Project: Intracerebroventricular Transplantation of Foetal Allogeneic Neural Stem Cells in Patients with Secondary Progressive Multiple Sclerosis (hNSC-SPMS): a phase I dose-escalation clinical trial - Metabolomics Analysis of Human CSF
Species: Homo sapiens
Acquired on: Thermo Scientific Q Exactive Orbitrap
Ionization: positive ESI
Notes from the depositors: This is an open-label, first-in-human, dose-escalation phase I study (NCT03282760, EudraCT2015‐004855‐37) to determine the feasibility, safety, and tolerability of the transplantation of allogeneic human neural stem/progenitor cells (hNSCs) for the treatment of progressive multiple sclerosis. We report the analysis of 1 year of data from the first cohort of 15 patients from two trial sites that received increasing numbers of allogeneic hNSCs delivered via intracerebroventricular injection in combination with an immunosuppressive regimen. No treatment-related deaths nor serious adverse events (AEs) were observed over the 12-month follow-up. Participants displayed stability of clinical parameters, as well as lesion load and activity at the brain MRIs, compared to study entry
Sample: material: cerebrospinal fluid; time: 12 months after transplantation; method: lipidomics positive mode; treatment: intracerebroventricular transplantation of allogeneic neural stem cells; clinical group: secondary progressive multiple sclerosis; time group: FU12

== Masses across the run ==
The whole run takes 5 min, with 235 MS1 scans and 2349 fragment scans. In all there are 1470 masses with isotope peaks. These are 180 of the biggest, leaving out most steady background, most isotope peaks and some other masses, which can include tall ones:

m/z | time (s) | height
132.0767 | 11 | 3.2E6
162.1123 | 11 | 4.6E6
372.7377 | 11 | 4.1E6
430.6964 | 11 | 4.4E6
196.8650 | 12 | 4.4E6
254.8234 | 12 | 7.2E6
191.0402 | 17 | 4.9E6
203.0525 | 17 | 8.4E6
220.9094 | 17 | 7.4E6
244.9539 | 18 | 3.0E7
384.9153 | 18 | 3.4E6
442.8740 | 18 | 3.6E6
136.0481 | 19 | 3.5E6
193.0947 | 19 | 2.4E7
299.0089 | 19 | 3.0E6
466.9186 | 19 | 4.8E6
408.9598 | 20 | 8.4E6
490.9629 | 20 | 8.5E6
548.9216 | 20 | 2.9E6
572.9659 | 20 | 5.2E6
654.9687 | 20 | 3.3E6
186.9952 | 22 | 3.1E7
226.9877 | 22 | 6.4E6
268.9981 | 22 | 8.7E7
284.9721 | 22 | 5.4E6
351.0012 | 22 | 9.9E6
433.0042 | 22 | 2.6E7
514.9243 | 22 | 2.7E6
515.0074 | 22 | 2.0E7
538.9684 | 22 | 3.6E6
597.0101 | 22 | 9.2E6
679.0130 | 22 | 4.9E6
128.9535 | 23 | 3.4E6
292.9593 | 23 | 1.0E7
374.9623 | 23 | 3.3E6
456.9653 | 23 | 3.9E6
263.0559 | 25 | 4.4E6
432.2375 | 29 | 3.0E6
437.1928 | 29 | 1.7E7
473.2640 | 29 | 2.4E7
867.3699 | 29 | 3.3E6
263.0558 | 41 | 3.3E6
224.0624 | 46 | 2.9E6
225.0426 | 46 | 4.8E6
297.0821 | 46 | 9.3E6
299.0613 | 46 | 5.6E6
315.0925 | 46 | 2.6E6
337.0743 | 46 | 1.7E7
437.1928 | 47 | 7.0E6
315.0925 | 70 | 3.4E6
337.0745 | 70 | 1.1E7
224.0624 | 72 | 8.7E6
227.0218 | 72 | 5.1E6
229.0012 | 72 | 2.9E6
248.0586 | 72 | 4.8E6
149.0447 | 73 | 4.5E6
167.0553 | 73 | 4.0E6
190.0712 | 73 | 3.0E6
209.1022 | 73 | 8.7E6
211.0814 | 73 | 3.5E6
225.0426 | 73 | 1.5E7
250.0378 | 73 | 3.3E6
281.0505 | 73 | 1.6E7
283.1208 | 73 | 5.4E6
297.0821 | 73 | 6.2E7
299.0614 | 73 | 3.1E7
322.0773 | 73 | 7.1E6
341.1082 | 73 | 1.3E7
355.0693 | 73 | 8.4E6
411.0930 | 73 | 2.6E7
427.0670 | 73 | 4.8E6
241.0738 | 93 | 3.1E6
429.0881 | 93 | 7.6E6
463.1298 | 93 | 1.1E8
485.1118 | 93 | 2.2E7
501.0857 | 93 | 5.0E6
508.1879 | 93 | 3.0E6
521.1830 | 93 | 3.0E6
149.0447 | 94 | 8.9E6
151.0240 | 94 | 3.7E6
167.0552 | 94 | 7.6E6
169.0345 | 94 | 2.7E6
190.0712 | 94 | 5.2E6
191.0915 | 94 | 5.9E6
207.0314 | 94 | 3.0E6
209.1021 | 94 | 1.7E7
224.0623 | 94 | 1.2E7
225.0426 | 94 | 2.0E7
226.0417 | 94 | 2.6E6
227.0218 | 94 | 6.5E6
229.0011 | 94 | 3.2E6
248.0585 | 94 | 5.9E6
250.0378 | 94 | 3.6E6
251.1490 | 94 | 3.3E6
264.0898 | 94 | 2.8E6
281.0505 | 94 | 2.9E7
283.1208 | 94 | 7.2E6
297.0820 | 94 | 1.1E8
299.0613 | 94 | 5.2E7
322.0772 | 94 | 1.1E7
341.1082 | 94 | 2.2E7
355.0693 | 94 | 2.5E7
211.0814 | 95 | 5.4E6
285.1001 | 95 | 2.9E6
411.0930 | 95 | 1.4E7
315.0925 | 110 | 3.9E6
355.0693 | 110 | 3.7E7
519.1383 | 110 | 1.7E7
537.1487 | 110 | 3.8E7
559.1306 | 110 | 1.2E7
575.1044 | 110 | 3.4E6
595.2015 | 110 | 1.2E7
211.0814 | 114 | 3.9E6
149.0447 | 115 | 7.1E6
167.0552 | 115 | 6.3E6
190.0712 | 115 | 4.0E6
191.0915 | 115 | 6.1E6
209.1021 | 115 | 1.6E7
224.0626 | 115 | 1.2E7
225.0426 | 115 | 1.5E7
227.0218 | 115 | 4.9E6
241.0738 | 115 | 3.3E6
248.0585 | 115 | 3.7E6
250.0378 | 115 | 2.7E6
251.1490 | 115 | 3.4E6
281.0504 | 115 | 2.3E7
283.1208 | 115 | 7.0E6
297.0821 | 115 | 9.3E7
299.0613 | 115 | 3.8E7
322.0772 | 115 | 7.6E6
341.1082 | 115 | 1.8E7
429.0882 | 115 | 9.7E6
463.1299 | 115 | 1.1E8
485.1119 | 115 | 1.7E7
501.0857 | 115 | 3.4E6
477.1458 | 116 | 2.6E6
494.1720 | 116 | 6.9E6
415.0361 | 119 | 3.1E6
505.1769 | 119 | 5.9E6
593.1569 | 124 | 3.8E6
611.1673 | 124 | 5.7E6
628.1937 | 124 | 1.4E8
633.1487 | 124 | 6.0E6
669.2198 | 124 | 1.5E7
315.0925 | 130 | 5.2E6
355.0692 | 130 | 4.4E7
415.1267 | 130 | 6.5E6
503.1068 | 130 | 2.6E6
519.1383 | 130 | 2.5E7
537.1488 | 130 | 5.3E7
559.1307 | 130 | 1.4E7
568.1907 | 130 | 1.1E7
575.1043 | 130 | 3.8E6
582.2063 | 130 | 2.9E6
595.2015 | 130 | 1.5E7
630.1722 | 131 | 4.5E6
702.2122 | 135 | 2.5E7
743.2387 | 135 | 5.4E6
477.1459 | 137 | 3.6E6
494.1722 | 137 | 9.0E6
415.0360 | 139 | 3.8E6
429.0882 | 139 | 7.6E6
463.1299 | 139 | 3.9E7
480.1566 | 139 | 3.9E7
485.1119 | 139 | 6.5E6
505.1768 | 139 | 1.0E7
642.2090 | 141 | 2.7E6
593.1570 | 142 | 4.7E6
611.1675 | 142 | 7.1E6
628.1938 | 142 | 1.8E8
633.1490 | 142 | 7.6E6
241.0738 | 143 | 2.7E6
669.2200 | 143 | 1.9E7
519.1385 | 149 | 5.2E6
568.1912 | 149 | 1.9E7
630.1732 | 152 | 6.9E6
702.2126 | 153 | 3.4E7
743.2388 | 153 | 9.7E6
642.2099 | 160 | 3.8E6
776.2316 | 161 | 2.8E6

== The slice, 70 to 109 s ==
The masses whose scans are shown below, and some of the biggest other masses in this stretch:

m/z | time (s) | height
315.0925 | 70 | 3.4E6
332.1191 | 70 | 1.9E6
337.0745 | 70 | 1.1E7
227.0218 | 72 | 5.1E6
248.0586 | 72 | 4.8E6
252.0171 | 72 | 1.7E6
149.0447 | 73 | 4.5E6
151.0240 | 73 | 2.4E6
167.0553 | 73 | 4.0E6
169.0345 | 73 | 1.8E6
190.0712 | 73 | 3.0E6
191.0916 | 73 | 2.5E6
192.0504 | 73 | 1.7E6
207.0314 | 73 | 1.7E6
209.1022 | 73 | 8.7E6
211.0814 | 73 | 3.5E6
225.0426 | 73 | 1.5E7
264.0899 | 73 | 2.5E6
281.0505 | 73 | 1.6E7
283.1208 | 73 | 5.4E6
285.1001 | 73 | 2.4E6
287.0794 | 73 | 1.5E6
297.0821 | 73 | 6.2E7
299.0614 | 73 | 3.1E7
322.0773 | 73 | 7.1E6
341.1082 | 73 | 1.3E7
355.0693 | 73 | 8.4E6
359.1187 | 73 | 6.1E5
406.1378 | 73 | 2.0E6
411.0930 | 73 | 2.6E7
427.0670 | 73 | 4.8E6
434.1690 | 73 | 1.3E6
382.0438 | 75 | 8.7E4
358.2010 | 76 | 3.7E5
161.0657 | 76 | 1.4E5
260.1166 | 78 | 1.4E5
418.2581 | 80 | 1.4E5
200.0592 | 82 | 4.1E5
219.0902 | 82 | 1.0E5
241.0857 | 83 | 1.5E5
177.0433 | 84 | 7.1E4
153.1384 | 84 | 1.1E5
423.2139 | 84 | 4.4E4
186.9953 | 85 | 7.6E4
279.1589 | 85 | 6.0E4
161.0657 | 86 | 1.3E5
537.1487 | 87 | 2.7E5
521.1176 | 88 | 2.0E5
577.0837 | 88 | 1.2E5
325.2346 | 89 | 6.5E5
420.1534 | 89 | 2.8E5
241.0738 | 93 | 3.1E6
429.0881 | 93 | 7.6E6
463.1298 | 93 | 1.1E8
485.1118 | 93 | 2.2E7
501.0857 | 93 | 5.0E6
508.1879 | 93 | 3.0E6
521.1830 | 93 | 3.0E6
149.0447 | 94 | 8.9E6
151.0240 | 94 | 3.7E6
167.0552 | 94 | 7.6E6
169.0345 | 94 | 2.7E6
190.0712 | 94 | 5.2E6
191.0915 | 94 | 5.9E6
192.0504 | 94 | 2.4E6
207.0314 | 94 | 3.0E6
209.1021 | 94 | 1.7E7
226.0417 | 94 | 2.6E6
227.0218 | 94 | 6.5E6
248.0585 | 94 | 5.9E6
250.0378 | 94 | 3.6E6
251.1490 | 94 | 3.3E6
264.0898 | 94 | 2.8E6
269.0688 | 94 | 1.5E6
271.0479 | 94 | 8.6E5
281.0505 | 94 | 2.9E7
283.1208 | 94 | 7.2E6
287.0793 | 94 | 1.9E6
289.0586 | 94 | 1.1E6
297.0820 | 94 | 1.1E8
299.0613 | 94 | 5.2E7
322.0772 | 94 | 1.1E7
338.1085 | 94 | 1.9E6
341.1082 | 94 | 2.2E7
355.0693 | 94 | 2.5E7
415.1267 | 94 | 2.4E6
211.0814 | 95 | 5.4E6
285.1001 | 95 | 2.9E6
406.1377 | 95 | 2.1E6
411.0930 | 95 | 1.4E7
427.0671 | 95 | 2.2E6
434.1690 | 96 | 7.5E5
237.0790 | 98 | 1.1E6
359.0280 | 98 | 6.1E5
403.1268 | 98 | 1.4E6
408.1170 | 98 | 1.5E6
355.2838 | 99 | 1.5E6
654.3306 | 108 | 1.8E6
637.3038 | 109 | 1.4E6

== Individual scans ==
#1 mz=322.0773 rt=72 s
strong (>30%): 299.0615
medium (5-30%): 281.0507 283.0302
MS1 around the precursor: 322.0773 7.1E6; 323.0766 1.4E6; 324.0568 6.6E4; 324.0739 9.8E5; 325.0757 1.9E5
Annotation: Likely siloxane background ion. Estimated probability 0.95.

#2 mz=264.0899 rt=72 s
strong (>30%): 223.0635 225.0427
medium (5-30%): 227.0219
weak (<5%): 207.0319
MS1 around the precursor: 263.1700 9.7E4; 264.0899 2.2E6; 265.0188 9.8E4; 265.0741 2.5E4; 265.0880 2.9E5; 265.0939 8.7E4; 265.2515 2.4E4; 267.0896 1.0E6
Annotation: Likely siloxane background ion. Estimated probability 0.95.

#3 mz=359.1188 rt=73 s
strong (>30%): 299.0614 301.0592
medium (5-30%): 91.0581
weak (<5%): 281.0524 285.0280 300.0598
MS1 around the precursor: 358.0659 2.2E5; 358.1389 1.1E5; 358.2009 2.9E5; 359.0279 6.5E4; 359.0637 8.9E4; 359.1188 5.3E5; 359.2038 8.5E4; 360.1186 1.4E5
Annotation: Likely siloxane background ion. Estimated probability 0.95.

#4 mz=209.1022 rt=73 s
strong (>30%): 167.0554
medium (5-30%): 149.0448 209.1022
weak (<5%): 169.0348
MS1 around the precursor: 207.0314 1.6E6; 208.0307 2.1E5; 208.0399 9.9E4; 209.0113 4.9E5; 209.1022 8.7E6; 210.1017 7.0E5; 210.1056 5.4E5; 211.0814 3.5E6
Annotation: Ion formula probably C8H17O6+. Estimated probability 0.56.
Ranked candidates for C8H16O6 [M+H]+:
19% propan-2-yl (2S,3R,4R)-2,3,4,5-tetrahydroxypentanoate, CC(C)OC(=O)C(O)C(O)C(O)CO
81% something else
Assigned peaks:
149.0448 C5H9O5+ (C3H8O lost)
167.0554 C5H11O6+ (C3H6 lost)
209.1022 precursor

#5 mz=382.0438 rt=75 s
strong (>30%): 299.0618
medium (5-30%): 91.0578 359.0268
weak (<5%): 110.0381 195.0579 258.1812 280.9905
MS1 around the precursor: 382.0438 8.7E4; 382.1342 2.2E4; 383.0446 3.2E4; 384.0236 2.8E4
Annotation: Likely siloxane background ion. Estimated probability 0.95.

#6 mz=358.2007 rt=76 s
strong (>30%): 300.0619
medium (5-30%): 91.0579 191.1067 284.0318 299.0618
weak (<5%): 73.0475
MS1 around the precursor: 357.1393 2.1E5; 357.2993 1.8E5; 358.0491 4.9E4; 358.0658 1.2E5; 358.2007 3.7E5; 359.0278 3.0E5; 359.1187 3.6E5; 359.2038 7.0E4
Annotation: Ion formula probably C21H28NO4+. Much of the strong signal is not assigned to this ion.

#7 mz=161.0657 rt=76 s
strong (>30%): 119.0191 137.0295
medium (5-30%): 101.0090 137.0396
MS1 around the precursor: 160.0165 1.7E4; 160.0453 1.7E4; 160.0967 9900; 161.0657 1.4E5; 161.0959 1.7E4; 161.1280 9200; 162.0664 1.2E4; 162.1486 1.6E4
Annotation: Probably not a sample metabolite as such: magnesium adduct ion, MgC5H13O4+. Estimated probability 0.81.

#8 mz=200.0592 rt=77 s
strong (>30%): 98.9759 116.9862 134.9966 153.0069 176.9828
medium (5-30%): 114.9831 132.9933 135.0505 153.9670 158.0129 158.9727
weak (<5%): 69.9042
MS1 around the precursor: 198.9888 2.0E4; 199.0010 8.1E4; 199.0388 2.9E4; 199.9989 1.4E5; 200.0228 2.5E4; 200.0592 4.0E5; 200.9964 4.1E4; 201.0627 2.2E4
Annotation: Probably not a sample metabolite as such: calcium adduct ion, CaC8H13N2Na+. Estimated probability 0.68.

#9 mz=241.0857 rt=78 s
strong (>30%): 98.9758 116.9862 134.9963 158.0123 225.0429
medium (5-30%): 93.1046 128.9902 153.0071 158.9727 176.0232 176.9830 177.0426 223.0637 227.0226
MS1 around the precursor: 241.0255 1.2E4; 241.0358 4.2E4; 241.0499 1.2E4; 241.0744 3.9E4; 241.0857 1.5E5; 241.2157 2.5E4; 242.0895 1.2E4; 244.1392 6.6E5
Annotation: Probably not a sample metabolite as such: calcium adduct ion, CaC9H17N2O3+. Estimated probability 0.76. The spectrum may be mixed.

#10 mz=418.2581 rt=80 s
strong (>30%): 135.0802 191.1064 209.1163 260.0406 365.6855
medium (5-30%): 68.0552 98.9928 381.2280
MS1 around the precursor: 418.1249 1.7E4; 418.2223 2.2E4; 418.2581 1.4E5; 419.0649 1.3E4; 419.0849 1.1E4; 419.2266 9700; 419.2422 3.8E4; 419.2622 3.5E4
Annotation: Composition C24H36NO5+; not identified further. This scan alone may not settle the call.

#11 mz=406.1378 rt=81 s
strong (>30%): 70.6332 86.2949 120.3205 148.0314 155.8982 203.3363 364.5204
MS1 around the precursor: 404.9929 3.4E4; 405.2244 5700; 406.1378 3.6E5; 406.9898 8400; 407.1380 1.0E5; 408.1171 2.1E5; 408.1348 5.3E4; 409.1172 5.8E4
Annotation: Likely siloxane background ion. This scan alone may not settle the call. Estimated probability 0.93.

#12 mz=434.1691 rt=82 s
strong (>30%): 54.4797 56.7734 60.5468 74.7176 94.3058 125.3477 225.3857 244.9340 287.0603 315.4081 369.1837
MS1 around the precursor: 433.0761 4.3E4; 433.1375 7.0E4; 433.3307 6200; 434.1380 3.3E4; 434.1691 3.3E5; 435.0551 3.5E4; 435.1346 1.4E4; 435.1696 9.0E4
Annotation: Ion formula probably C22H25N3NaO5+. Much of the strong signal is not assigned to this ion.

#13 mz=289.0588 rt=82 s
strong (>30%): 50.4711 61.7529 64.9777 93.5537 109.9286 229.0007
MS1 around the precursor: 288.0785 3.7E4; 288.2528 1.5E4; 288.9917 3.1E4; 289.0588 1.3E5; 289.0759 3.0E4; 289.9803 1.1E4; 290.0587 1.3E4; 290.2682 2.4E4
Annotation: Ion formula probably C11H14ClN2O5+. This scan alone may not settle the call. Much of the strong signal is not assigned to this ion.

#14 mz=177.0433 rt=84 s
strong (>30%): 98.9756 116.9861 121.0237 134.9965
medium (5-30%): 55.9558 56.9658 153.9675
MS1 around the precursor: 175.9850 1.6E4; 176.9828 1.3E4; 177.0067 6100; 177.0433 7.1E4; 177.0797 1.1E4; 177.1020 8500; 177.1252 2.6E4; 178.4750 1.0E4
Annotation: Probably not a sample metabolite as such: calcium adduct ion, CaC5H13O4+. Estimated probability 0.96. The spectrum may be mixed.

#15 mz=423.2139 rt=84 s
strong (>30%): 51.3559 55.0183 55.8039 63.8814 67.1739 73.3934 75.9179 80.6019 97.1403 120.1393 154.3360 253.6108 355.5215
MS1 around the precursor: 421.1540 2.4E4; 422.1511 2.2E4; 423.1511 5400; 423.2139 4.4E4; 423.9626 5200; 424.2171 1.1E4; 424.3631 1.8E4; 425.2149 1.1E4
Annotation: Ion formula probably C24H32NaO5+. Another ion of the same compound would help confirm this. Much of the strong signal is not assigned to this ion.

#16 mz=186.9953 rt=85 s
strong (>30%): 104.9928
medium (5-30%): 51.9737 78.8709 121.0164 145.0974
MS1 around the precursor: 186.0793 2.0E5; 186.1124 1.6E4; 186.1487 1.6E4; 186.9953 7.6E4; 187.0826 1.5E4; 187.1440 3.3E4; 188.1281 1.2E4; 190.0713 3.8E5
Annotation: Ion formula probably C10H4O2P+. May be an in-source fragment. Much of the strong signal is not assigned to this ion.

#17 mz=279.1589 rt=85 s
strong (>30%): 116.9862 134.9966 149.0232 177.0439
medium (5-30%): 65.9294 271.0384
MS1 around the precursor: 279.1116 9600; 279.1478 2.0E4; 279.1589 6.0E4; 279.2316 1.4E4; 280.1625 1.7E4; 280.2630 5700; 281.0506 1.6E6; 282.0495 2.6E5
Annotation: Ion formula probably C16H23O4+. Much of the strong signal is not assigned to this ion.

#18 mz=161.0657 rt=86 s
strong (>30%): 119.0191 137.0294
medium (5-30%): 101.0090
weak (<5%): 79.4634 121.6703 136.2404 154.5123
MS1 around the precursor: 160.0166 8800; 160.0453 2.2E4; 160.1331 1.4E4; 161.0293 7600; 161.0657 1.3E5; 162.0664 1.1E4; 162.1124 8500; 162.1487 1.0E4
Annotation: Probably not a sample metabolite as such: magnesium adduct ion, MgC5H13O4+. Estimated probability 0.81.

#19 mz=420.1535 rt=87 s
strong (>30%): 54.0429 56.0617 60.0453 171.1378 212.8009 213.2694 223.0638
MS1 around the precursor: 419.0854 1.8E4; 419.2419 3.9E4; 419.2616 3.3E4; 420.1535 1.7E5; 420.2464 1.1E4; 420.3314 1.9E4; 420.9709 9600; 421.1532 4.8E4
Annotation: Ion formula probably C21H23N3NaO5+.

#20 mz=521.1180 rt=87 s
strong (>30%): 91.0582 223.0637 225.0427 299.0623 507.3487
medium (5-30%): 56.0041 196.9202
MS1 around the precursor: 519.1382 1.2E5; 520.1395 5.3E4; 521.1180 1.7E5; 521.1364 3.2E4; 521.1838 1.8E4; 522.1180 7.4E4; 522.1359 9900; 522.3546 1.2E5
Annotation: Likely siloxane background ion. Estimated probability 0.95.

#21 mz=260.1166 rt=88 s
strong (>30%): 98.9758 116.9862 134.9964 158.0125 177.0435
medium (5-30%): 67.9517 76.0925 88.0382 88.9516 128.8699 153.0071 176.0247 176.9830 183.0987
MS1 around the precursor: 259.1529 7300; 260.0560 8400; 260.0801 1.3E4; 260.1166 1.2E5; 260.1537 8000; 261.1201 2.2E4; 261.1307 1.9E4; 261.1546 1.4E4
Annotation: Probably not a sample metabolite as such: calcium adduct ion, CaC10H22NO4+. Estimated probability 0.93.

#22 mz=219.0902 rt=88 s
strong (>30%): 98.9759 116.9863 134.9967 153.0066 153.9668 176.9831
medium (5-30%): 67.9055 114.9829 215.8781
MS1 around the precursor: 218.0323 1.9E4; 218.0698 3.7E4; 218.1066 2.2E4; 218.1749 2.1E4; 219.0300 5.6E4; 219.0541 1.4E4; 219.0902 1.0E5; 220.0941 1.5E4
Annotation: Probably not a sample metabolite as such: calcium adduct ion, CaC8H19O4+. Estimated probability 0.91.

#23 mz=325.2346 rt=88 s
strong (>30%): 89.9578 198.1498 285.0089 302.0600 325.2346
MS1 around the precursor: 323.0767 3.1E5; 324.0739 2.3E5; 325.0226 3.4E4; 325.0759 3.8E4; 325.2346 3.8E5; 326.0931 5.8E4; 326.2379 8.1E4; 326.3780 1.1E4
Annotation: Ion formula probably C17H34NaO4+. Another ion of the same compound would help confirm this. Much of the strong signal is not assigned to this ion.

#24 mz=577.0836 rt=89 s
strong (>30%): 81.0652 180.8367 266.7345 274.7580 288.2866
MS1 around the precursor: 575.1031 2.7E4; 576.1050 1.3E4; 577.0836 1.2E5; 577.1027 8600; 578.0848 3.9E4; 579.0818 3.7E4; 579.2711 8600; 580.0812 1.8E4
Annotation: Likely inorganic or metal-containing ion. Estimated probability 0.65.

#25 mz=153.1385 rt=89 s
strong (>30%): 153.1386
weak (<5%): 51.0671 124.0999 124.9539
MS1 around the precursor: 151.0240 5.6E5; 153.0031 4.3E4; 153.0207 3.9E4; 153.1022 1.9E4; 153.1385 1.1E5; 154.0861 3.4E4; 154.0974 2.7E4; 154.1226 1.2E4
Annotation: Composition C9H17N2+; not identified further. The spectrum may be mixed.

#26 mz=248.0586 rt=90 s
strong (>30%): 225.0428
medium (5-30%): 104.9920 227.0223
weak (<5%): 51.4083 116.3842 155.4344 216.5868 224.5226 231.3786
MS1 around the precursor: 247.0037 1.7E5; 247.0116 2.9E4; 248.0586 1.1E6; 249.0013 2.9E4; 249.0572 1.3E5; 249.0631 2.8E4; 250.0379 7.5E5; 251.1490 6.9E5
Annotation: Likely siloxane background ion. Estimated probability 0.95.

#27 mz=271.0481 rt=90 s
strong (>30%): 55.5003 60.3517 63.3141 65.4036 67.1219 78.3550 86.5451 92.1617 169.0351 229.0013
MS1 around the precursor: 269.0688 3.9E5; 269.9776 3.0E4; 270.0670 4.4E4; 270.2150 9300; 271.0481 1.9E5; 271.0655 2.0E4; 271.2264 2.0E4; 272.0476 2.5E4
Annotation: Ion formula probably C11H12ClN2O4+. Another ion of the same compound would help confirm this. Much of the strong signal is not assigned to this ion.

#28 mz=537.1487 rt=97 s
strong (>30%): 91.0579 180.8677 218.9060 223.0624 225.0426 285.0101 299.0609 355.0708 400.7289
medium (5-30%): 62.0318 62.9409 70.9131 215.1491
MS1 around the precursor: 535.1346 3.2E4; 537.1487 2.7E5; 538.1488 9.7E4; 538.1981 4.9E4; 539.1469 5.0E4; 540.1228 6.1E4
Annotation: Likely siloxane background ion. Estimated probability 0.95.

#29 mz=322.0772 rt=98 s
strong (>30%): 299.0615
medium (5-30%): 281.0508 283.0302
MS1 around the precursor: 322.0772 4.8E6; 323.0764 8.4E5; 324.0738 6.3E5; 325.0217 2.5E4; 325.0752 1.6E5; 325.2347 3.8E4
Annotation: Likely siloxane background ion. Estimated probability 0.95.

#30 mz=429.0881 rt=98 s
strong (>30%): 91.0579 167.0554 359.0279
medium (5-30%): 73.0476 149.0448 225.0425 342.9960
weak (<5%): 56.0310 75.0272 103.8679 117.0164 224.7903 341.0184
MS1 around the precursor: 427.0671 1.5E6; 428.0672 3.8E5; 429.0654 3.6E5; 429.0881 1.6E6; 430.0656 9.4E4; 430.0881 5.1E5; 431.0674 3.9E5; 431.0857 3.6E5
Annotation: Likely siloxane background ion. Estimated probability 0.95.

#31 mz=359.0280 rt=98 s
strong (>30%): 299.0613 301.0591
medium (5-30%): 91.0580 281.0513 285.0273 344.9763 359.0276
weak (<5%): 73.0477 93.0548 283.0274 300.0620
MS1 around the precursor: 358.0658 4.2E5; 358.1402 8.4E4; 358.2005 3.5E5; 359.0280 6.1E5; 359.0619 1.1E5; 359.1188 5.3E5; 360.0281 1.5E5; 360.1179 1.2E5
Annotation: Likely siloxane background ion. Estimated probability 0.95. The spectrum may be mixed.

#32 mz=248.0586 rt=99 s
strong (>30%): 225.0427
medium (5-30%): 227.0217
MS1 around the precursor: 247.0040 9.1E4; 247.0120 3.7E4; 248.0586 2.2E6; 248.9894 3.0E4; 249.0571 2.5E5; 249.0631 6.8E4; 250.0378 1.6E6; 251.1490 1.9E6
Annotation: Likely siloxane background ion. Estimated probability 0.95.

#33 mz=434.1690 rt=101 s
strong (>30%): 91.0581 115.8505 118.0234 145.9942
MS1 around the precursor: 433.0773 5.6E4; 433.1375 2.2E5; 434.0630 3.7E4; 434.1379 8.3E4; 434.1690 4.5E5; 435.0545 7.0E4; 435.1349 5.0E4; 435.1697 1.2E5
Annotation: Ion formula probably C22H23F3N3O3+. Much of the strong signal is not assigned to this ion.

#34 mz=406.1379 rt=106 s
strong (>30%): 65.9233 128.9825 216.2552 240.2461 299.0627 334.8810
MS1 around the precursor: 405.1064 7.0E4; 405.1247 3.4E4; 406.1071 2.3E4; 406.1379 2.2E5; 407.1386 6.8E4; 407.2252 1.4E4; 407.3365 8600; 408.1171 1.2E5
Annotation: Ion formula probably C20H19F3N3O3+. Another ion of the same compound would help confirm this. Much of the strong signal is not assigned to this ion.

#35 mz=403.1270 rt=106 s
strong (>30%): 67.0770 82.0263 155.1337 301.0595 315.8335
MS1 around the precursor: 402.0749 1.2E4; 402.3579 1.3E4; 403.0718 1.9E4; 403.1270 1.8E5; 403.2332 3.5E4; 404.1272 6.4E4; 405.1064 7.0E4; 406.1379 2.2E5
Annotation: Ion formula probably C21H20N2NaO5+. Estimated probability 0.64.
Ranked candidates for C21H20N2O5 [M+Na]+:
34% Varespladib, CCc1c(C(=O)C(N)=O)c2c(OCC(=O)O)cccc2n1Cc1ccccc1
66% something else
Assigned peaks:
82.0263 C2H5NNaO+
301.0595 C16H10N2NaO3+

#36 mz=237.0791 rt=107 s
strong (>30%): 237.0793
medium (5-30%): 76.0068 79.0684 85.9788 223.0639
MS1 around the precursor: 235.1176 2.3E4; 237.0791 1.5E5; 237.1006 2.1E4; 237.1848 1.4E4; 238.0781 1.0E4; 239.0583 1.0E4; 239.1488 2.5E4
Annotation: Ion formula probably C12H14ClN2O+. Estimated probability 0.60.
Ranked candidates for C12H13ClN2O [M+H]+:
11% Buturon, C#CC(C)N(C)C(=O)Nc1ccc(Cl)cc1
89% something else
Assigned peaks:
85.9788 C3HClN+
223.0639 C11H12ClN2O+ (CH2 lost)
237.0793 precursor

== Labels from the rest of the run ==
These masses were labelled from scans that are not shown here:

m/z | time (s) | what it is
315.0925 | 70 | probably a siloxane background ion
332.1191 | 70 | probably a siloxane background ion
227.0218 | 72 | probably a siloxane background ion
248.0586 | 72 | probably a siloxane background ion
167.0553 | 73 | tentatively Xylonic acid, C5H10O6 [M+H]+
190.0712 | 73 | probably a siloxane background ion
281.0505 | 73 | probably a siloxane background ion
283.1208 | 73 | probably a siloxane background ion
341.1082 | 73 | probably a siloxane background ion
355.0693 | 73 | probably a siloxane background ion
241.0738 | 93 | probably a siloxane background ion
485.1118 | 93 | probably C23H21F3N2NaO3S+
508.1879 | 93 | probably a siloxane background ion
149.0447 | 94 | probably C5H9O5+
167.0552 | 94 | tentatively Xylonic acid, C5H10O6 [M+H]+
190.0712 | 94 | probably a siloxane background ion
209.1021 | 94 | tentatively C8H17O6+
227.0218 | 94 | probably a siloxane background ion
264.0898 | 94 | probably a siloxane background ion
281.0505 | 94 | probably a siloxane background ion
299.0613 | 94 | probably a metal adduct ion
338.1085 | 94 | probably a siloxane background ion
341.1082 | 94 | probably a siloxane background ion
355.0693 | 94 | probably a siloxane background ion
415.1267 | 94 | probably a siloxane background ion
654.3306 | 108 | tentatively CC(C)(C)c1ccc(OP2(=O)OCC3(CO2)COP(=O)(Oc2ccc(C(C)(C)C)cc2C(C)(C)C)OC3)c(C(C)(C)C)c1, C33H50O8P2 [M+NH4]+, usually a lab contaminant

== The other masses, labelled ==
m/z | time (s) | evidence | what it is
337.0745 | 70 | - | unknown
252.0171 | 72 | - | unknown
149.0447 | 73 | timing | probably [M+H-H2O]+ of the molecule that gives 167.0553 (tentatively Xylonic acid)
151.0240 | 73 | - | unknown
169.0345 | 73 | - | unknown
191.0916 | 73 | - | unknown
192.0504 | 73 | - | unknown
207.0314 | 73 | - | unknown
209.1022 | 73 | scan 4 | tentatively C8H17O6+
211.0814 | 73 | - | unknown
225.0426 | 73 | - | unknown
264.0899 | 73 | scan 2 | probably a siloxane background ion
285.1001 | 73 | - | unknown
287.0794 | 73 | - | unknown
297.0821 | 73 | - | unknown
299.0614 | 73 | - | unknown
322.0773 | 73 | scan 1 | probably a siloxane background ion
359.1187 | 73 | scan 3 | probably a siloxane background ion
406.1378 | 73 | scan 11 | probably a siloxane background ion
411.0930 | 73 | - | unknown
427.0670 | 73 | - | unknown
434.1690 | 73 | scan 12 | tentatively C22H25N3NaO5+ (the spectrum may be mixed)
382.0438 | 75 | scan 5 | probably a siloxane background ion
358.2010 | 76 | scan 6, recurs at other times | tentatively C21H28NO4+ (the spectrum may be mixed) (perhaps background, or a peak's tail)
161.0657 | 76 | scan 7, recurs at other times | probably a magnesium adduct ion (perhaps background, or a peak's tail)
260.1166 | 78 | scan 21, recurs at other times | probably a calcium adduct ion (perhaps background, or a peak's tail)
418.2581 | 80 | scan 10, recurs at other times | probably C24H36NO5+ (perhaps background, or a peak's tail)
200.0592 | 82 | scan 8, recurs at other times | probably a calcium adduct ion (perhaps background, or a peak's tail)
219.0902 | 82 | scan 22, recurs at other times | probably a calcium adduct ion (perhaps background, or a peak's tail)
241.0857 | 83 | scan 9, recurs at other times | probably a calcium adduct ion (perhaps background, or a peak's tail)
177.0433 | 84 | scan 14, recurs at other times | probably a calcium adduct ion (perhaps background, or a peak's tail)
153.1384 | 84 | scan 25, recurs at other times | probably C9H17N2+ (the spectrum may be mixed) (perhaps background, or a peak's tail)
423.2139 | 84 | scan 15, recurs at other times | tentatively C24H32NaO5+ (the spectrum may be mixed) (perhaps background, or a peak's tail)
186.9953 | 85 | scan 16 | tentatively C10H4O2P+ (the spectrum may be mixed)
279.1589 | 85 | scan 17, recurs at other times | tentatively C16H23O4+ (the spectrum may be mixed) (perhaps background, or a peak's tail)
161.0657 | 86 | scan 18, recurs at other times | probably a magnesium adduct ion (perhaps background, or a peak's tail)
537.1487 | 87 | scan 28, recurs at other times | probably a siloxane background ion (perhaps background, or a peak's tail)
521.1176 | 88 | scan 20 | probably a siloxane background ion
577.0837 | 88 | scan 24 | probably an inorganic or metal-containing ion
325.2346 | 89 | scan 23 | tentatively C17H34NaO4+ (the spectrum may be mixed)
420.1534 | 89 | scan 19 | tentatively C21H23N3NaO5+
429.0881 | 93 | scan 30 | probably a siloxane background ion
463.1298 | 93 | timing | probably [M+H]+ of the molecule that gives 485.1118 (C23H21F3N2O3S)
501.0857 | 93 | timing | probably [M+K]+ of the molecule that gives 485.1118 (C23H21F3N2O3S)
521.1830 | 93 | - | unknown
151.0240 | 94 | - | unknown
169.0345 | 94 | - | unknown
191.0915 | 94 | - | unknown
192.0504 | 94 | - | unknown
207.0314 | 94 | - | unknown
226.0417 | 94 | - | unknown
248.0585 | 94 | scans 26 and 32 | probably a siloxane background ion
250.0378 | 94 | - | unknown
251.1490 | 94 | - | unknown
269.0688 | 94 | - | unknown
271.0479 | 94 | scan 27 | tentatively C11H12ClN2O4+ (the spectrum may be mixed)
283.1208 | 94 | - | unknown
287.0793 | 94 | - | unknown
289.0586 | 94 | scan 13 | tentatively C11H14ClN2O5+ (the spectrum may be mixed)
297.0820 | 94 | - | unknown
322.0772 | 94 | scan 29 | probably a siloxane background ion
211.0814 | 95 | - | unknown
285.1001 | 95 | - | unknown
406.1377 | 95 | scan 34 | tentatively C20H19F3N3O3+ (the spectrum may be mixed), which with 411.0930 and 427.0671 fits [M+NH4]+ of C20H15F3N2O3
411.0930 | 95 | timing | probably [M+Na]+ of the molecule that gives 406.1377 (tentatively C20H15F3N2O3)
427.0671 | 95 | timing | probably [M+K]+ of the molecule that gives 406.1377 (tentatively C20H15F3N2O3)
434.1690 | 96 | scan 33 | tentatively C22H23F3N3O3+ (the spectrum may be mixed)
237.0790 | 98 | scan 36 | tentatively C12H14ClN2O+
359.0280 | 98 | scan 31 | probably a siloxane background ion
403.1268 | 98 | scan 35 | tentatively C21H20N2NaO5+
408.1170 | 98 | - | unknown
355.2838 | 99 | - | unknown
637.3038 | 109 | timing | probably [M+H]+ of the molecule that gives 654.3306 (C33H50O8P2), usually a lab contaminant

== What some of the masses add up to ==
- At 73 s, 2 masses probably come from one molecule, tentatively Xylonic acid (C5H10O6): 167.0553 [M+H]+ and 149.0447 [M+H-H2O]+.
- At 93 s, 3 masses probably come from one molecule, C23H21F3N2O3S: 485.1118 [M+Na]+, 463.1298 [M+H]+ and 501.0857 [M+K]+.
- At 95 s, 3 masses probably come from one molecule, C20H15F3N2O3: 406.1377 [M+NH4]+, 411.0930 [M+Na]+ and 427.0671 [M+K]+.
- At 108 s, 2 masses probably come from one molecule, tentatively CC(C)(C)c1ccc(OP2(=O)OCC3(CO2)COP(=O)(Oc2ccc(C(C)(C)C)cc2C(C)(C)C)OC3)c(C(C)(C)C)c1 (C33H50O8P2), usually a lab contaminant: 654.3306 [M+NH4]+ and 637.3038 [M+H]+.